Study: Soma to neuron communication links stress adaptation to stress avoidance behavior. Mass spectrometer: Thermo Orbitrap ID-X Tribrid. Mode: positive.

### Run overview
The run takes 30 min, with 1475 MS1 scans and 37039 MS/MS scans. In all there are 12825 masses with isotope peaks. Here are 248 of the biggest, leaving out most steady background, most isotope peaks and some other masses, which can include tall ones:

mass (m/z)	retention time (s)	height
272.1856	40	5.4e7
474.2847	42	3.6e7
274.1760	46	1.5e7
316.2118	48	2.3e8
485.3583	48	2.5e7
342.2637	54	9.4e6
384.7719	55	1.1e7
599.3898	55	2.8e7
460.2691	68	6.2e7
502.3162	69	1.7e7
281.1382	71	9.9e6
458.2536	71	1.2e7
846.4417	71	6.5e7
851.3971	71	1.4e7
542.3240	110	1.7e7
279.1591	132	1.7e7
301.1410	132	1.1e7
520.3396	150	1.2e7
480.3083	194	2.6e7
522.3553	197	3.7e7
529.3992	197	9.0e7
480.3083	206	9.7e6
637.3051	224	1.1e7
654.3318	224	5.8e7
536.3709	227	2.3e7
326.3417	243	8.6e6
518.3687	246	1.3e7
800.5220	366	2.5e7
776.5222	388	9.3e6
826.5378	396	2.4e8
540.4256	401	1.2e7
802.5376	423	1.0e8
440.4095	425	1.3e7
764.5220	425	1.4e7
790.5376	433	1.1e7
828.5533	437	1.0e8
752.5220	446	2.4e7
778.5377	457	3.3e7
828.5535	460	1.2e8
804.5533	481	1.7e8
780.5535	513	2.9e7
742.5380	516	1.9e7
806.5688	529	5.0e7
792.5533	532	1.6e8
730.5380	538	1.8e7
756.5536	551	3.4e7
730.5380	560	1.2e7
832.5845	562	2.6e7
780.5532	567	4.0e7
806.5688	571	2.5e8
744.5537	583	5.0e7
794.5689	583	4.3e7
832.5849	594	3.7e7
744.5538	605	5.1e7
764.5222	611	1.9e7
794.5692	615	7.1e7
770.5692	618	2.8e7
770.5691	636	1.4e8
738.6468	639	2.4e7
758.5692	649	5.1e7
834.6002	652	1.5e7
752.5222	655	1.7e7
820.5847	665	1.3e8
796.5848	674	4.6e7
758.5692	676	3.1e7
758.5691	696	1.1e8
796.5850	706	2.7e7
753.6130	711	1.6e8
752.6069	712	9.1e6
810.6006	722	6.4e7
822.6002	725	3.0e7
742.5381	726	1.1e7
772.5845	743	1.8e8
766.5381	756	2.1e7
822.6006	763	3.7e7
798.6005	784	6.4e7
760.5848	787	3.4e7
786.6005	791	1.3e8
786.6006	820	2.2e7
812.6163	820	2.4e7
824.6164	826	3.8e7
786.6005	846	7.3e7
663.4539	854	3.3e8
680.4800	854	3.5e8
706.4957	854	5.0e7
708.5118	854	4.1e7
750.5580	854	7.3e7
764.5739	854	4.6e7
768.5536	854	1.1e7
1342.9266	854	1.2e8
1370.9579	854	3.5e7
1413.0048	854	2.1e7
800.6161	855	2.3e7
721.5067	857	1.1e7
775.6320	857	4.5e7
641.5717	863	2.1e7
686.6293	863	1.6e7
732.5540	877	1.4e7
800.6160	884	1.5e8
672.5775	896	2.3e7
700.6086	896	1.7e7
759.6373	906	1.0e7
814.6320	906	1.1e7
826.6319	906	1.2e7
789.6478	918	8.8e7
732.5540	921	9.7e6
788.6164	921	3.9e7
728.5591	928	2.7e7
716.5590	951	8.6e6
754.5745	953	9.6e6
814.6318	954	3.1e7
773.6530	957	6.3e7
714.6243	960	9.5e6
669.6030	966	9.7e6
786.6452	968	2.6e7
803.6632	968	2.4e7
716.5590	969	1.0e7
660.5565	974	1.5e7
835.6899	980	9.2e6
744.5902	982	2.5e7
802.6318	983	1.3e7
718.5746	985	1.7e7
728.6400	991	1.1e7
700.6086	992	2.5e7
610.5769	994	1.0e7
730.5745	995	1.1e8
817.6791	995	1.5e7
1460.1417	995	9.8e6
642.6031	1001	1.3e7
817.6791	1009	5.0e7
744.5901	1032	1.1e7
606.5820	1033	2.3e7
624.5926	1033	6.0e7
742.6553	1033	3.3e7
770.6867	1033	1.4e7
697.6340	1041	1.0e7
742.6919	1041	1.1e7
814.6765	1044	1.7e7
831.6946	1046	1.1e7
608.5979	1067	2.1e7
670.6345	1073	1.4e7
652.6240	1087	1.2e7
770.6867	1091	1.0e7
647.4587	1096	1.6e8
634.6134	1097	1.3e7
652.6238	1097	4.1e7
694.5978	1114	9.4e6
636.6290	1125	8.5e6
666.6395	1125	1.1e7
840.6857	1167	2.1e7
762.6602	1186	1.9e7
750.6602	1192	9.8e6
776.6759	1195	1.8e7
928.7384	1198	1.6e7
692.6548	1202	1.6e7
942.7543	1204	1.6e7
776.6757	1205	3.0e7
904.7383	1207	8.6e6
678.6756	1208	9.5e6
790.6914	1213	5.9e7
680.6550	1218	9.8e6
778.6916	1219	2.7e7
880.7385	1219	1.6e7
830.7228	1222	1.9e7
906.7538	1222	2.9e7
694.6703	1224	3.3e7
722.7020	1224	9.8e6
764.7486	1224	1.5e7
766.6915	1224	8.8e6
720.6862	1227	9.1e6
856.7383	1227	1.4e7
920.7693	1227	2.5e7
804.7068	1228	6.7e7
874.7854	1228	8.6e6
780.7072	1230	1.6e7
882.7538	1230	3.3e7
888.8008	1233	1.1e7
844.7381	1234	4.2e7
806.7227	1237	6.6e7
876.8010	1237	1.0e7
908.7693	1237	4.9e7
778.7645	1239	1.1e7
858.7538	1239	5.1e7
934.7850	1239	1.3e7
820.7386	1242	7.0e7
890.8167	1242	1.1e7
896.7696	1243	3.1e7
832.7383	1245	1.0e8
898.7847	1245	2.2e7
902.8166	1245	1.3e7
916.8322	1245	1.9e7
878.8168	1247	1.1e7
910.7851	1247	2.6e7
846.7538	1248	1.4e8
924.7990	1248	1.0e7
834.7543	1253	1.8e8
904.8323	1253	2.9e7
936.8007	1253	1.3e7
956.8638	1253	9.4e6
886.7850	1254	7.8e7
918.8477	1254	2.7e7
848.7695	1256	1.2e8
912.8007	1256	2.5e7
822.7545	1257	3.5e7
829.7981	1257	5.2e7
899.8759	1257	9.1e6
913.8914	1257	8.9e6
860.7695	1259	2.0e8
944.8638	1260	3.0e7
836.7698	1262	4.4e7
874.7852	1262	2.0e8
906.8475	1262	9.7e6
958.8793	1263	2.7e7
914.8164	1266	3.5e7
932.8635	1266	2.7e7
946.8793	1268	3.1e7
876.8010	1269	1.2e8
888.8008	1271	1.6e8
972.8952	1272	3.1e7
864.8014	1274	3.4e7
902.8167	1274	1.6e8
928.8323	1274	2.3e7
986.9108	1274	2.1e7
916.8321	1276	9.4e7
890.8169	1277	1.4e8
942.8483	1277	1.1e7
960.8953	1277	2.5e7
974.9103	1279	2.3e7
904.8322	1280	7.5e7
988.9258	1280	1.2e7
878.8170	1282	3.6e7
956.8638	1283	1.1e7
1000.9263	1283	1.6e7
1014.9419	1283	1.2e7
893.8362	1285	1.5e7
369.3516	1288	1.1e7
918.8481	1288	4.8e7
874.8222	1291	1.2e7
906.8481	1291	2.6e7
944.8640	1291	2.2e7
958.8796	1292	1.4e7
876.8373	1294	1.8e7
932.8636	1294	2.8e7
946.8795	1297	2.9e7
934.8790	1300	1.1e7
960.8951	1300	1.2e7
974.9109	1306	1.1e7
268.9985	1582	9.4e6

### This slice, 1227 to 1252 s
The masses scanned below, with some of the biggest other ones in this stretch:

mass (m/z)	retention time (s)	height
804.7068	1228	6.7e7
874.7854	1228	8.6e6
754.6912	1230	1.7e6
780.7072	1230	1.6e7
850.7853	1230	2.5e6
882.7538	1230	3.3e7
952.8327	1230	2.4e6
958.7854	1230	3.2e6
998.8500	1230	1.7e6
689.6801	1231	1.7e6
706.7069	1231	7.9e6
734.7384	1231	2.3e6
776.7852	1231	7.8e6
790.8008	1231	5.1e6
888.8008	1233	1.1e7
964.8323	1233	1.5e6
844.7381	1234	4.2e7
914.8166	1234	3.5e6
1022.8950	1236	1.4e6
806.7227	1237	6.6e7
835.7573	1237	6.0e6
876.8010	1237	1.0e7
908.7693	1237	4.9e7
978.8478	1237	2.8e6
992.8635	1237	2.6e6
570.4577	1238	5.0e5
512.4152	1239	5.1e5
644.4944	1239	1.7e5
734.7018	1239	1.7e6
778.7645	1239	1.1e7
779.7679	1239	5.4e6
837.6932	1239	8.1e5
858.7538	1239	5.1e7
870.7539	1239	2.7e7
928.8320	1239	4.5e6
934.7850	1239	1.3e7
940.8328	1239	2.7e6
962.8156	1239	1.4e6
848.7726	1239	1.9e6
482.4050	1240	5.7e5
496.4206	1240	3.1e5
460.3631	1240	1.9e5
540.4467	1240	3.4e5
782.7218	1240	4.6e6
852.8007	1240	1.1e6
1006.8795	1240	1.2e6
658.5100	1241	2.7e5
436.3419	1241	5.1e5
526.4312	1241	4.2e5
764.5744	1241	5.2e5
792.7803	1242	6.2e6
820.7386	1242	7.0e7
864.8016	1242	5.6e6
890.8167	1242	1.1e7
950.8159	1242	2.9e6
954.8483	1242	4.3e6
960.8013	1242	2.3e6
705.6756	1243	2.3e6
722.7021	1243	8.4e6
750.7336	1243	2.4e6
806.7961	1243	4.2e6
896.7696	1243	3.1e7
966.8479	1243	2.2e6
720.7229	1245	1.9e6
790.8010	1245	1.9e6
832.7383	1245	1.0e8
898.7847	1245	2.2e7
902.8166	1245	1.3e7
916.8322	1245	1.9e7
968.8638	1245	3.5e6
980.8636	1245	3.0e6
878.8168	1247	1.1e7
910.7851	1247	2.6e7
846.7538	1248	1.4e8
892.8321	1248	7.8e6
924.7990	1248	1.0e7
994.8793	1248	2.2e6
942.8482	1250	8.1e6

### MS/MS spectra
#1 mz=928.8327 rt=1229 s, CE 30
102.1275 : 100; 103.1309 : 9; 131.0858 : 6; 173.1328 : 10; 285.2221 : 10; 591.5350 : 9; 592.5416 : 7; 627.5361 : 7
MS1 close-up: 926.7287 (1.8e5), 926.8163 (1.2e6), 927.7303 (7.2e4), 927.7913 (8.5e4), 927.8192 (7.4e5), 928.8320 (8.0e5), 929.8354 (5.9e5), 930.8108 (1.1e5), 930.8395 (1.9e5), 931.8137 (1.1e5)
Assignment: Best ion formula, uncertain: C59H110NO6+.
Annotated peaks: m/z 131.0858 C10H11+; m/z 173.1328 C13H17+; m/z 591.5350 C38H71O4+

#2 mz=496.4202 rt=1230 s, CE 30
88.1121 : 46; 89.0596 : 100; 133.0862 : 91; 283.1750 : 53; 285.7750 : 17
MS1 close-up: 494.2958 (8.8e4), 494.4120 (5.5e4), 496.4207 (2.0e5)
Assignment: Best ion formula, uncertain: C26H58NO7+.
Annotated peaks: m/z 283.1750 C12H27O7+

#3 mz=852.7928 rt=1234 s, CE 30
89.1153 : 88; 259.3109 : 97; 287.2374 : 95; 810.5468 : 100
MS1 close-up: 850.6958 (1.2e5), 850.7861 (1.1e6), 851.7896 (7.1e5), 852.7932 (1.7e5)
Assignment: Best ion formula, uncertain: C53H104NO6+. What was isolated is the M+2 isotope of that ion.

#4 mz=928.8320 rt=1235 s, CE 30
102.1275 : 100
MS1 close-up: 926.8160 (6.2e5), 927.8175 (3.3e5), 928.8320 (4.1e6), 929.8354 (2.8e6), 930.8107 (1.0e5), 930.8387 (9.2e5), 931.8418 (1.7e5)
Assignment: Best ion formula, uncertain: C59H110NO6+. Likely class: Glycerolipids.

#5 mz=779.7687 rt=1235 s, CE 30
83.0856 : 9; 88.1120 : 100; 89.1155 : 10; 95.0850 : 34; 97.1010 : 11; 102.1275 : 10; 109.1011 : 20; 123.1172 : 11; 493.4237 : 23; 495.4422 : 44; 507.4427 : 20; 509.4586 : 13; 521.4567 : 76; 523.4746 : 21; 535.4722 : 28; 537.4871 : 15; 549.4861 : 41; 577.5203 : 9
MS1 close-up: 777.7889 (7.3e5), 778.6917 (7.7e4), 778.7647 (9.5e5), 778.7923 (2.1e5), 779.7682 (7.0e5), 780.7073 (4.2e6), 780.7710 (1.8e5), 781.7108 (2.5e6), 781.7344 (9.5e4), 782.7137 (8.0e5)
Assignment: Best ion formula, uncertain: C50H100NO4+. What was isolated is the M+1 isotope of that ion.

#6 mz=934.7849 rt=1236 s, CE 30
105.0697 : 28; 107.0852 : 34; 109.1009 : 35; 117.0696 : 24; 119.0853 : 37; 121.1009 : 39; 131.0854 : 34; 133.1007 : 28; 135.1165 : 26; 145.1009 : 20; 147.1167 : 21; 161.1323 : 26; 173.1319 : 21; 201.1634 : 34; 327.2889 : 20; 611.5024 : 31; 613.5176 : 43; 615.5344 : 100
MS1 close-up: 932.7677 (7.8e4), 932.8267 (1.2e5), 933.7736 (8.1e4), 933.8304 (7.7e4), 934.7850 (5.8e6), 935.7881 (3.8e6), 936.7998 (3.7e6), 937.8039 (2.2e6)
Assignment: Lipid: TG 57:8 (C60H100O6, [M+NH4]+). Sum composition; the individual chains are not resolved.
Annotated peaks: m/z 105.0697 C8H9+; m/z 107.0852 C8H11+; m/z 109.1009 C8H13+; m/z 117.0696 C9H9+; m/z 119.0853 C9H11+; m/z 121.1009 C9H13+; m/z 131.0854 C10H11+; m/z 133.1007 C10H13+; m/z 135.1165 C10H15+; m/z 145.1009 C11H13+; m/z 147.1167 C11H15+; m/z 161.1323 C12H17+; m/z 173.1319 C13H17+; m/z 201.1634 C15H21+; m/z 327.2889 C20H39O3+; m/z 611.5024 C40H67O4+; m/z 613.5176 C40H69O4+; m/z 615.5344 C40H71O4+

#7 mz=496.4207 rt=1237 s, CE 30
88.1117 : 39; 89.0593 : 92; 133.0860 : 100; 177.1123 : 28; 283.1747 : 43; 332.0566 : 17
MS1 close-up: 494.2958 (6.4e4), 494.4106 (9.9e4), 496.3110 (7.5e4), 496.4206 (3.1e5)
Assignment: The ion is C26H58NO7+.
Annotated peaks: m/z 283.1747 C12H27O7+

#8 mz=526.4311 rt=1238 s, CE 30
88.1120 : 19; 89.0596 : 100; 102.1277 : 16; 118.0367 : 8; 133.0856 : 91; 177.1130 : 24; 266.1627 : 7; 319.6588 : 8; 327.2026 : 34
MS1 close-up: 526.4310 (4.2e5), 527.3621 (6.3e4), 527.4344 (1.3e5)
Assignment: C27H60NO8+; most likely C27H56O8 as [M+NH4]+. No structure assigned. Likely class: Organooxygen compounds.
Chance of each structure for C27H56O8 [M+NH4]+: 0.19 CCCCCCCCCCCCCOCCOCCOCCOCCOCCOCCOCCO; 0.10 CCCCCCCCCCCC(C)OCCOCCOCCOCCOCCOCCOCCO (in silico); 0.71 none of these

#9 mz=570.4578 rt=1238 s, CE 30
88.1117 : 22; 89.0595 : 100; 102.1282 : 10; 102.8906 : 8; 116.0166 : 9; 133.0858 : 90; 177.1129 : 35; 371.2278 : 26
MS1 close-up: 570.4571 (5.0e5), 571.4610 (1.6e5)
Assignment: The ion is C29H64NO9+. Likely class: Organooxygen compounds.
Annotated peaks: m/z 89.0595 C4H9O2+; m/z 133.0858 C6H13O3+; m/z 371.2278 C16H35O9+

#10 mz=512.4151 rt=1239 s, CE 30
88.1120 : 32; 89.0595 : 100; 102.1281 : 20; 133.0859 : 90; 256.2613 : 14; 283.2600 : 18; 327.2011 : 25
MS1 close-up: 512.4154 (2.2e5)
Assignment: The ion is C26H58NO8+. Likely class: Organooxygen compounds.
Annotated peaks: m/z 89.0595 C4H9O2+; m/z 133.0859 C6H13O3+; m/z 327.2011 C14H31O8+

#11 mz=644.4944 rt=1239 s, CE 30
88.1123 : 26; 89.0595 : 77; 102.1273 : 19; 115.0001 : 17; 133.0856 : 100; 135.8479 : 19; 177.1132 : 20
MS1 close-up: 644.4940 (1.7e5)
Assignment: The ion is C32H70NO11+. Likely class: Organooxygen compounds.
Annotated peaks: m/z 89.0595 C4H9O2+; m/z 133.0856 C6H13O3+

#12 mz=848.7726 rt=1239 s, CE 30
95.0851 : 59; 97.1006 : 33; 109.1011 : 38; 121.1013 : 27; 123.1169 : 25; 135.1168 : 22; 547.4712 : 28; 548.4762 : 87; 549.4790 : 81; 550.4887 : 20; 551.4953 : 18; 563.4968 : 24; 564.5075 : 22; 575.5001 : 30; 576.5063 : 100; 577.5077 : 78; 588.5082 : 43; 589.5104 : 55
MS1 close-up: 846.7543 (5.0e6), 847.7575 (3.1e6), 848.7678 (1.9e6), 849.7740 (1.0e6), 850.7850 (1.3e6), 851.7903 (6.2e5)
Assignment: triacylglycerol; TG 50:2; C53H98O6; [M+NH4]+.
Annotated peaks: m/z 95.0851 C7H11+; m/z 97.1006 C7H13+; m/z 109.1011 C8H13+; m/z 121.1013 C9H13+; m/z 123.1169 C9H15+; m/z 135.1168 C10H15+; m/z 547.4712 C35H63O4+

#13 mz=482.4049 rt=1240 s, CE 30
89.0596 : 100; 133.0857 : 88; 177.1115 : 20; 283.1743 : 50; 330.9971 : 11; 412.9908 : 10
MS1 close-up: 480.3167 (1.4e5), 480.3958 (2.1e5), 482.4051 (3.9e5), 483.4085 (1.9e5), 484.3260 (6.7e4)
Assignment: C25H56NO7+; most likely C25H52O7 as [M+NH4]+. No structure assigned. Likely class: Organooxygen compounds.
Annotated peaks: m/z 283.1743 C12H27O7+
Chance of each structure for C25H52O7 [M+NH4]+: 0.28 CCCCCCCCCCCCCOCCOCCOCCOCCOCCOCCO; 0.06 CCCCCCCCCCCC(C)OCCOCCOCCOCCOCCOCCO (in silico); 0.66 none of these

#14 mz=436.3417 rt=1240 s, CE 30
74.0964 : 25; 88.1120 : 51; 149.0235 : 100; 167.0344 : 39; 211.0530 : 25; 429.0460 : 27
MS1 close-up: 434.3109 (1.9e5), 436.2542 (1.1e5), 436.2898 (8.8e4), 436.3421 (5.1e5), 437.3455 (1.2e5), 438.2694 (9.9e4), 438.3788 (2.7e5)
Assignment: The ion is C26H46NO4+. Likely class: Benzene and substituted derivatives. This scan alone may not settle the call.
Annotated peaks: m/z 149.0235 C8H5O3+; m/z 167.0344 C8H7O4+

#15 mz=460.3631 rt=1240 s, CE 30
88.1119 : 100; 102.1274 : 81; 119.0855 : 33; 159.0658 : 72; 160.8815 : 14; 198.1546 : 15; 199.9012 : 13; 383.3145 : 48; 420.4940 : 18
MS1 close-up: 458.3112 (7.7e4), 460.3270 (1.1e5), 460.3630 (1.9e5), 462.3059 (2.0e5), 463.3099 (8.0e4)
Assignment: The ion is C25H50NO6+.
Annotated peaks: m/z 119.0855 C9H11+; m/z 159.0658 C7H11O4+; m/z 383.3145 C23H43O4+

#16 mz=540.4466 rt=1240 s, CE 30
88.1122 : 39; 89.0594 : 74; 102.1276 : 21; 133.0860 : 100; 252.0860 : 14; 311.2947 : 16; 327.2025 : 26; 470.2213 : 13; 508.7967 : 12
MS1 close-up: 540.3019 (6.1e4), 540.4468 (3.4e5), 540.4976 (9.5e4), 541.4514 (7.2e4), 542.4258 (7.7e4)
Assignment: Best ion formula, uncertain: C28H62NO8+.

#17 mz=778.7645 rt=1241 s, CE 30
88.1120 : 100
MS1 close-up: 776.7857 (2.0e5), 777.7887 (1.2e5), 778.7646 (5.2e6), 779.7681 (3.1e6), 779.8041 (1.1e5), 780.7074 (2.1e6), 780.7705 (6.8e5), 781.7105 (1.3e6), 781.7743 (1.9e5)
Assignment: Best ion formula, uncertain: C50H100NO4+. This scan alone may not settle the call.

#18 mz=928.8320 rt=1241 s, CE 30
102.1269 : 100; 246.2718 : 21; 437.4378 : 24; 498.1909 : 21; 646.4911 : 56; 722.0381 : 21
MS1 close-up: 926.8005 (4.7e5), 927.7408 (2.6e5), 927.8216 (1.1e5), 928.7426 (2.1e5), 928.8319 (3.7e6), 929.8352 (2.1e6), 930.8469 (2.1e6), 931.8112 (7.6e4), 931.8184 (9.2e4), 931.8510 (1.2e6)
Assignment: Best ion formula, uncertain: C59H110NO6+.

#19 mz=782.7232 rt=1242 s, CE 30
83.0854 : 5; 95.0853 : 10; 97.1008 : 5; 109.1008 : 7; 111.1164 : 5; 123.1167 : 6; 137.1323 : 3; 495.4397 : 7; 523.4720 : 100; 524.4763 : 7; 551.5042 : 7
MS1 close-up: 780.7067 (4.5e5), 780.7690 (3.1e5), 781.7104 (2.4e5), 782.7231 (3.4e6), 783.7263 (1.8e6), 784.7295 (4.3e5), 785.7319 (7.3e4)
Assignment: Lipid: TG 45:0 (C48H92O6, [M+NH4]+).
Annotated peaks: m/z 83.0854 C6H11+; m/z 95.0853 C7H11+; m/z 97.1008 C7H13+; m/z 109.1008 C8H13+; m/z 111.1164 C8H15+; m/z 123.1167 C9H15+; m/z 495.4397 C31H59O4+; m/z 523.4720 C33H63O4+

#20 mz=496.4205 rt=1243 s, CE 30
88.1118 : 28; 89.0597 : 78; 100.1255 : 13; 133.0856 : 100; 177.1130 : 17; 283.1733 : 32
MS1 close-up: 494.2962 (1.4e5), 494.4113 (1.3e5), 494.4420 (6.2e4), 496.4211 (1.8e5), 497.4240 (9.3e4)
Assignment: The ion is C26H58NO7+.

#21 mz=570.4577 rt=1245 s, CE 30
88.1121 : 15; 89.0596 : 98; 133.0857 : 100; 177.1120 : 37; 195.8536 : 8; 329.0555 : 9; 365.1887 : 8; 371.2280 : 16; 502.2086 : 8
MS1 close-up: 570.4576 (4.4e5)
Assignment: C29H64NO9+; most likely C29H60O9 as [M+NH4]+. No structure assigned. Likely class: Organooxygen compounds.
Annotated peaks: m/z 89.0596 C4H9O2+; m/z 133.0857 C6H13O3+; m/z 177.1120 C8H17O4+; m/z 371.2280 C16H35O9+
Chance of each structure for C29H60O9 [M+NH4]+: 0.26 CCCCCCCCCCCC(C)OCCOCCOCCOCCOCCOCCOCCOCCO; 0.14 CCCCCCCCCCCCCOCCOCCOCCOCCOCCOCCOCCOCCO; 0.04 CCCCCCCCCCC(CC)OCCOCCOCCOCCOCCOCCOCCOCCO (in silico); 0.03 CCCCCCC(CCCCCC)OCCOCCOCCOCCOCCOCCOCCOCCO (in silico); 0.53 none of these

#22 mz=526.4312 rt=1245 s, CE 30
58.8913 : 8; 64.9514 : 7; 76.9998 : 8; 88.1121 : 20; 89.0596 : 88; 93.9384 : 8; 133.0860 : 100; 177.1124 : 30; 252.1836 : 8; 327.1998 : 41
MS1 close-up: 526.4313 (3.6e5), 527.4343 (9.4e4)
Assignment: C27H60NO8+; most likely C27H56O8 as [M+NH4]+. No structure assigned. Likely class: Organooxygen compounds.
Chance of each structure for C27H56O8 [M+NH4]+: 0.19 CCCCCCCCCCCCCOCCOCCOCCOCCOCCOCCOCCO; 0.10 CCCCCCCCCCCC(C)OCCOCCOCCOCCOCCOCCOCCO (in silico); 0.71 none of these

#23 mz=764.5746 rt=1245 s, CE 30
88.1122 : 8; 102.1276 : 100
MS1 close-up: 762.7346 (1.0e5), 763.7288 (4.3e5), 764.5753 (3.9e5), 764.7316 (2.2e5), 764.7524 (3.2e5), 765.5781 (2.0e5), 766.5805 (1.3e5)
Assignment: Fragments with one fitting formula: 102.1276 C6H16N+, 88.1122 C5H14N+. Formula: undetermined. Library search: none. The spectrum may be mixed.

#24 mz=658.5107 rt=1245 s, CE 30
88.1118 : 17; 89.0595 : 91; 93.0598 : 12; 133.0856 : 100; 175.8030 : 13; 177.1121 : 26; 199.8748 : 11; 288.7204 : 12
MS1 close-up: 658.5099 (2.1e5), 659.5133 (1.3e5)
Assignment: Best ion formula, uncertain: C33H72NO11+. Likely class: Organooxygen compounds.
Annotated peaks: m/z 89.0595 C4H9O2+; m/z 133.0856 C6H13O3+; m/z 177.1121 C8H17O4+
Chance of each structure for C33H68O11 [M+NH4]+: 0.16 C13-Alcohol-10-ethoxylate, CCCCCCCCCCCCCOCCOCCOCCOCCOCCOCCOCCOCCOCCOCCO; 0.84 none of these

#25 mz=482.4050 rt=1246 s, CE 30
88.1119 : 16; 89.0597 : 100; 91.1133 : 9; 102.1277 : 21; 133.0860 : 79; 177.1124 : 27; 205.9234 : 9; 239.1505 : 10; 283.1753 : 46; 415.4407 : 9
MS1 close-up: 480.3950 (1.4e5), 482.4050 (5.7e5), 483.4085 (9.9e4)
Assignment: The ion is C25H56NO7+. Likely class: Organooxygen compounds.
Annotated peaks: m/z 283.1753 C12H27O7+

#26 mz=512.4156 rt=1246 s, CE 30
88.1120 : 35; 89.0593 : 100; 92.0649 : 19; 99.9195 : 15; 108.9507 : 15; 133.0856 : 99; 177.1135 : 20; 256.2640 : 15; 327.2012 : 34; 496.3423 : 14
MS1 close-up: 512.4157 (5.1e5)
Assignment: The ion is C26H58NO8+. Likely class: Organooxygen compounds.
Annotated peaks: m/z 89.0593 C4H9O2+; m/z 133.0856 C6H13O3+; m/z 177.1135 C11H15NO+•; m/z 256.2640 C16H34NO+; m/z 327.2012 C14H31O8+

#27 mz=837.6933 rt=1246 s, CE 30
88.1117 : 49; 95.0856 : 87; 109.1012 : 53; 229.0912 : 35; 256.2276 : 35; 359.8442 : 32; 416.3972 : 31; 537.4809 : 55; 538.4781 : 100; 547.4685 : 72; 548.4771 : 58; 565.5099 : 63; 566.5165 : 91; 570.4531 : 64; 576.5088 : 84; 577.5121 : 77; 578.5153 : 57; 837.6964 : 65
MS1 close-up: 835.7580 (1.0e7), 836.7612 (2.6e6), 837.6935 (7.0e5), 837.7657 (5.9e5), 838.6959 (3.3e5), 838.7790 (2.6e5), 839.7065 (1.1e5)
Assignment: The ion is C52H94NaO6+. This scan alone may not settle the call.

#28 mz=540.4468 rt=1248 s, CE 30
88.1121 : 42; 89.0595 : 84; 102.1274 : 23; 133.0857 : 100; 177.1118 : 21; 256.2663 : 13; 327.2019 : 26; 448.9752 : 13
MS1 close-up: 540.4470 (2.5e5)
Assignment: The ion is C28H62NO8+. Likely class: Organooxygen compounds.

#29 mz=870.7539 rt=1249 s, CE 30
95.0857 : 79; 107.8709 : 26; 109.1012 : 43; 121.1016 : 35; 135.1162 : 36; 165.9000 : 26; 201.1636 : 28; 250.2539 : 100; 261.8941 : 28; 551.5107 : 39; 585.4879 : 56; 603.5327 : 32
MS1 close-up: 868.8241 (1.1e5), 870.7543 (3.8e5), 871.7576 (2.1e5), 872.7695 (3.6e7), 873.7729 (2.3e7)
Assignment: Best ion formula, uncertain: C55H100NO6+.
Annotated peaks: m/z 95.0857 C7H11+; m/z 109.1012 C8H13+; m/z 121.1016 C9H13+; m/z 135.1162 C10H15+; m/z 201.1636 C15H21+; m/z 585.4879 C38H65O4+; m/z 603.5327 C39H71O4+

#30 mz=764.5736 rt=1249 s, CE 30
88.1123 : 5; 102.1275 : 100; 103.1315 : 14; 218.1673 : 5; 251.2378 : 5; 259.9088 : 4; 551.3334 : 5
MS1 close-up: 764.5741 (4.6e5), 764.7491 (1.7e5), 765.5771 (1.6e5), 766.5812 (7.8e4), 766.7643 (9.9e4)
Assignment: Fragments with one fitting formula: 102.1275 C6H16N+, 88.1123 C5H14N+. Formula: undetermined. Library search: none.

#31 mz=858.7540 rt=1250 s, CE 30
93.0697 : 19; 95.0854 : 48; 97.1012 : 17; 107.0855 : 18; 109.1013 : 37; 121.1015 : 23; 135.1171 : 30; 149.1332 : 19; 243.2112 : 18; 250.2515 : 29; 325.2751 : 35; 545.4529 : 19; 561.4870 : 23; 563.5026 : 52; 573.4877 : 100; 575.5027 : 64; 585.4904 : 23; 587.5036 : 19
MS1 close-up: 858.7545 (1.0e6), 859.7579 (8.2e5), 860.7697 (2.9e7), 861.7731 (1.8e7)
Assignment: The ion is C54H100NO6+. Likely class: Glycerolipids.
Annotated peaks: m/z 93.0697 C7H9+; m/z 95.0854 C7H11+; m/z 97.1012 C7H13+; m/z 107.0855 C8H11+; m/z 109.1013 C8H13+; m/z 121.1015 C9H13+; m/z 135.1171 C10H15+; m/z 149.1332 C11H17+; m/z 243.2112 C18H27+; m/z 325.2751 C23H35N+•; m/z 561.4870 C36H65O4+; m/z 563.5026 C36H67O4+; m/z 573.4877 C37H65O4+; m/z 575.5027 C37H67O4+; m/z 587.5036 C38H67O4+

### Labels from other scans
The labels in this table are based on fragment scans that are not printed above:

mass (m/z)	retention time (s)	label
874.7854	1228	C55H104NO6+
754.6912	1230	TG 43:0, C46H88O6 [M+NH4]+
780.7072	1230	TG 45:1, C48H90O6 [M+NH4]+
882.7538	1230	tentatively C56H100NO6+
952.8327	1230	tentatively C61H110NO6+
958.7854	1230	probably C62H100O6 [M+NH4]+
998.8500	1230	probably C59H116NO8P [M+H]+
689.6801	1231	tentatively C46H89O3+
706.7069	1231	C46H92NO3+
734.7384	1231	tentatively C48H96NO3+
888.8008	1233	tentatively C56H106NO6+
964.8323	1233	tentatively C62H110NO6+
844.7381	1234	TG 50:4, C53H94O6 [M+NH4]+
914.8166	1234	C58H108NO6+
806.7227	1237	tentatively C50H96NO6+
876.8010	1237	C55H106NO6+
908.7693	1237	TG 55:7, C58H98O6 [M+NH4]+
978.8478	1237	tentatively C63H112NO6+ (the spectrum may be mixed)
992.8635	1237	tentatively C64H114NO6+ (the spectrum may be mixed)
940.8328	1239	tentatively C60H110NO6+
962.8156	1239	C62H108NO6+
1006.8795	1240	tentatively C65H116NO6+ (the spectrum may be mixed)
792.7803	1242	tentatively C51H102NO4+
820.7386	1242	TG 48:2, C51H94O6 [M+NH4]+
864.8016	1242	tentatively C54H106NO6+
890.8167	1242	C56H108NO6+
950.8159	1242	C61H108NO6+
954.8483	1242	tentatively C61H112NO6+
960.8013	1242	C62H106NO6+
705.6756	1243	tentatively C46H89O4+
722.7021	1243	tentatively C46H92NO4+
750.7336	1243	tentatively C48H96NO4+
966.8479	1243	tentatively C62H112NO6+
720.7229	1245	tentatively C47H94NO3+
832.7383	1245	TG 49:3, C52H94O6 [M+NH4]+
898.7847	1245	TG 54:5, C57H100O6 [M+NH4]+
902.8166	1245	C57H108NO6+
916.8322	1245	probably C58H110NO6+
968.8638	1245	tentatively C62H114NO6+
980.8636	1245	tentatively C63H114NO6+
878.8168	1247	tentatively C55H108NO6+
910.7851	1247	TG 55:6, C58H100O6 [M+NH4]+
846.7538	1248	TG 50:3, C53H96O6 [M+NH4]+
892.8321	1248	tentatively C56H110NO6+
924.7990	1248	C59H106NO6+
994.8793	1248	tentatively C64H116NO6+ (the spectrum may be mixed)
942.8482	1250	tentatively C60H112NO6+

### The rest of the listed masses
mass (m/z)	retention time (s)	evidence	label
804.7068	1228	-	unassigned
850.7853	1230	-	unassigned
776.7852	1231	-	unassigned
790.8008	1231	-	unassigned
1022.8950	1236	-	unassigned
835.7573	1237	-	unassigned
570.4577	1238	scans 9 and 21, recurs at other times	probably C29H60O9 [M+NH4]+ (perhaps background, or a peak's tail)
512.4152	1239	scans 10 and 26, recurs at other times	C26H58NO8+ (perhaps background, or a peak's tail)
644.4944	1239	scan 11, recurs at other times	C32H70NO11+ (perhaps background, or a peak's tail)
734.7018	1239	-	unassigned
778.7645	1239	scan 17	tentatively C50H100NO4+
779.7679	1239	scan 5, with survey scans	probably an isotope peak of 778.7645
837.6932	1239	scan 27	probably C52H94NaO6+
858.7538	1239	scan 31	C54H100NO6+
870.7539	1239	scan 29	tentatively C55H100NO6+
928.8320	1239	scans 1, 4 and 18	tentatively C59H110NO6+
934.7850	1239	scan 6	TG 57:8, C60H100O6 [M+NH4]+
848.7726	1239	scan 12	TG 50:2, C53H98O6 [M+NH4]+
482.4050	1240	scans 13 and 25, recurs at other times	probably C25H52O7 [M+NH4]+ (perhaps background, or a peak's tail)
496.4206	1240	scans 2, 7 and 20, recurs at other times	tentatively C26H58NO7+ (perhaps background, or a peak's tail)
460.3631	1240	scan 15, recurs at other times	C25H50NO6+ (perhaps background, or a peak's tail)
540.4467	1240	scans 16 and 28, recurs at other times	tentatively C28H62NO8+ (perhaps background, or a peak's tail)
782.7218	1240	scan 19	TG 45:0, C48H92O6 [M+NH4]+
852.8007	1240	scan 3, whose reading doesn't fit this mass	unassigned
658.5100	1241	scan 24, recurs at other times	tentatively C33H72NO11+ (perhaps background, or a peak's tail)
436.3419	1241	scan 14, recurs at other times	probably C26H46NO4+ (perhaps background, or a peak's tail)
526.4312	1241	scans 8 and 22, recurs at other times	probably C27H56O8 [M+NH4]+ (perhaps background, or a peak's tail)
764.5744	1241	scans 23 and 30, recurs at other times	unassigned (perhaps background, or a peak's tail)
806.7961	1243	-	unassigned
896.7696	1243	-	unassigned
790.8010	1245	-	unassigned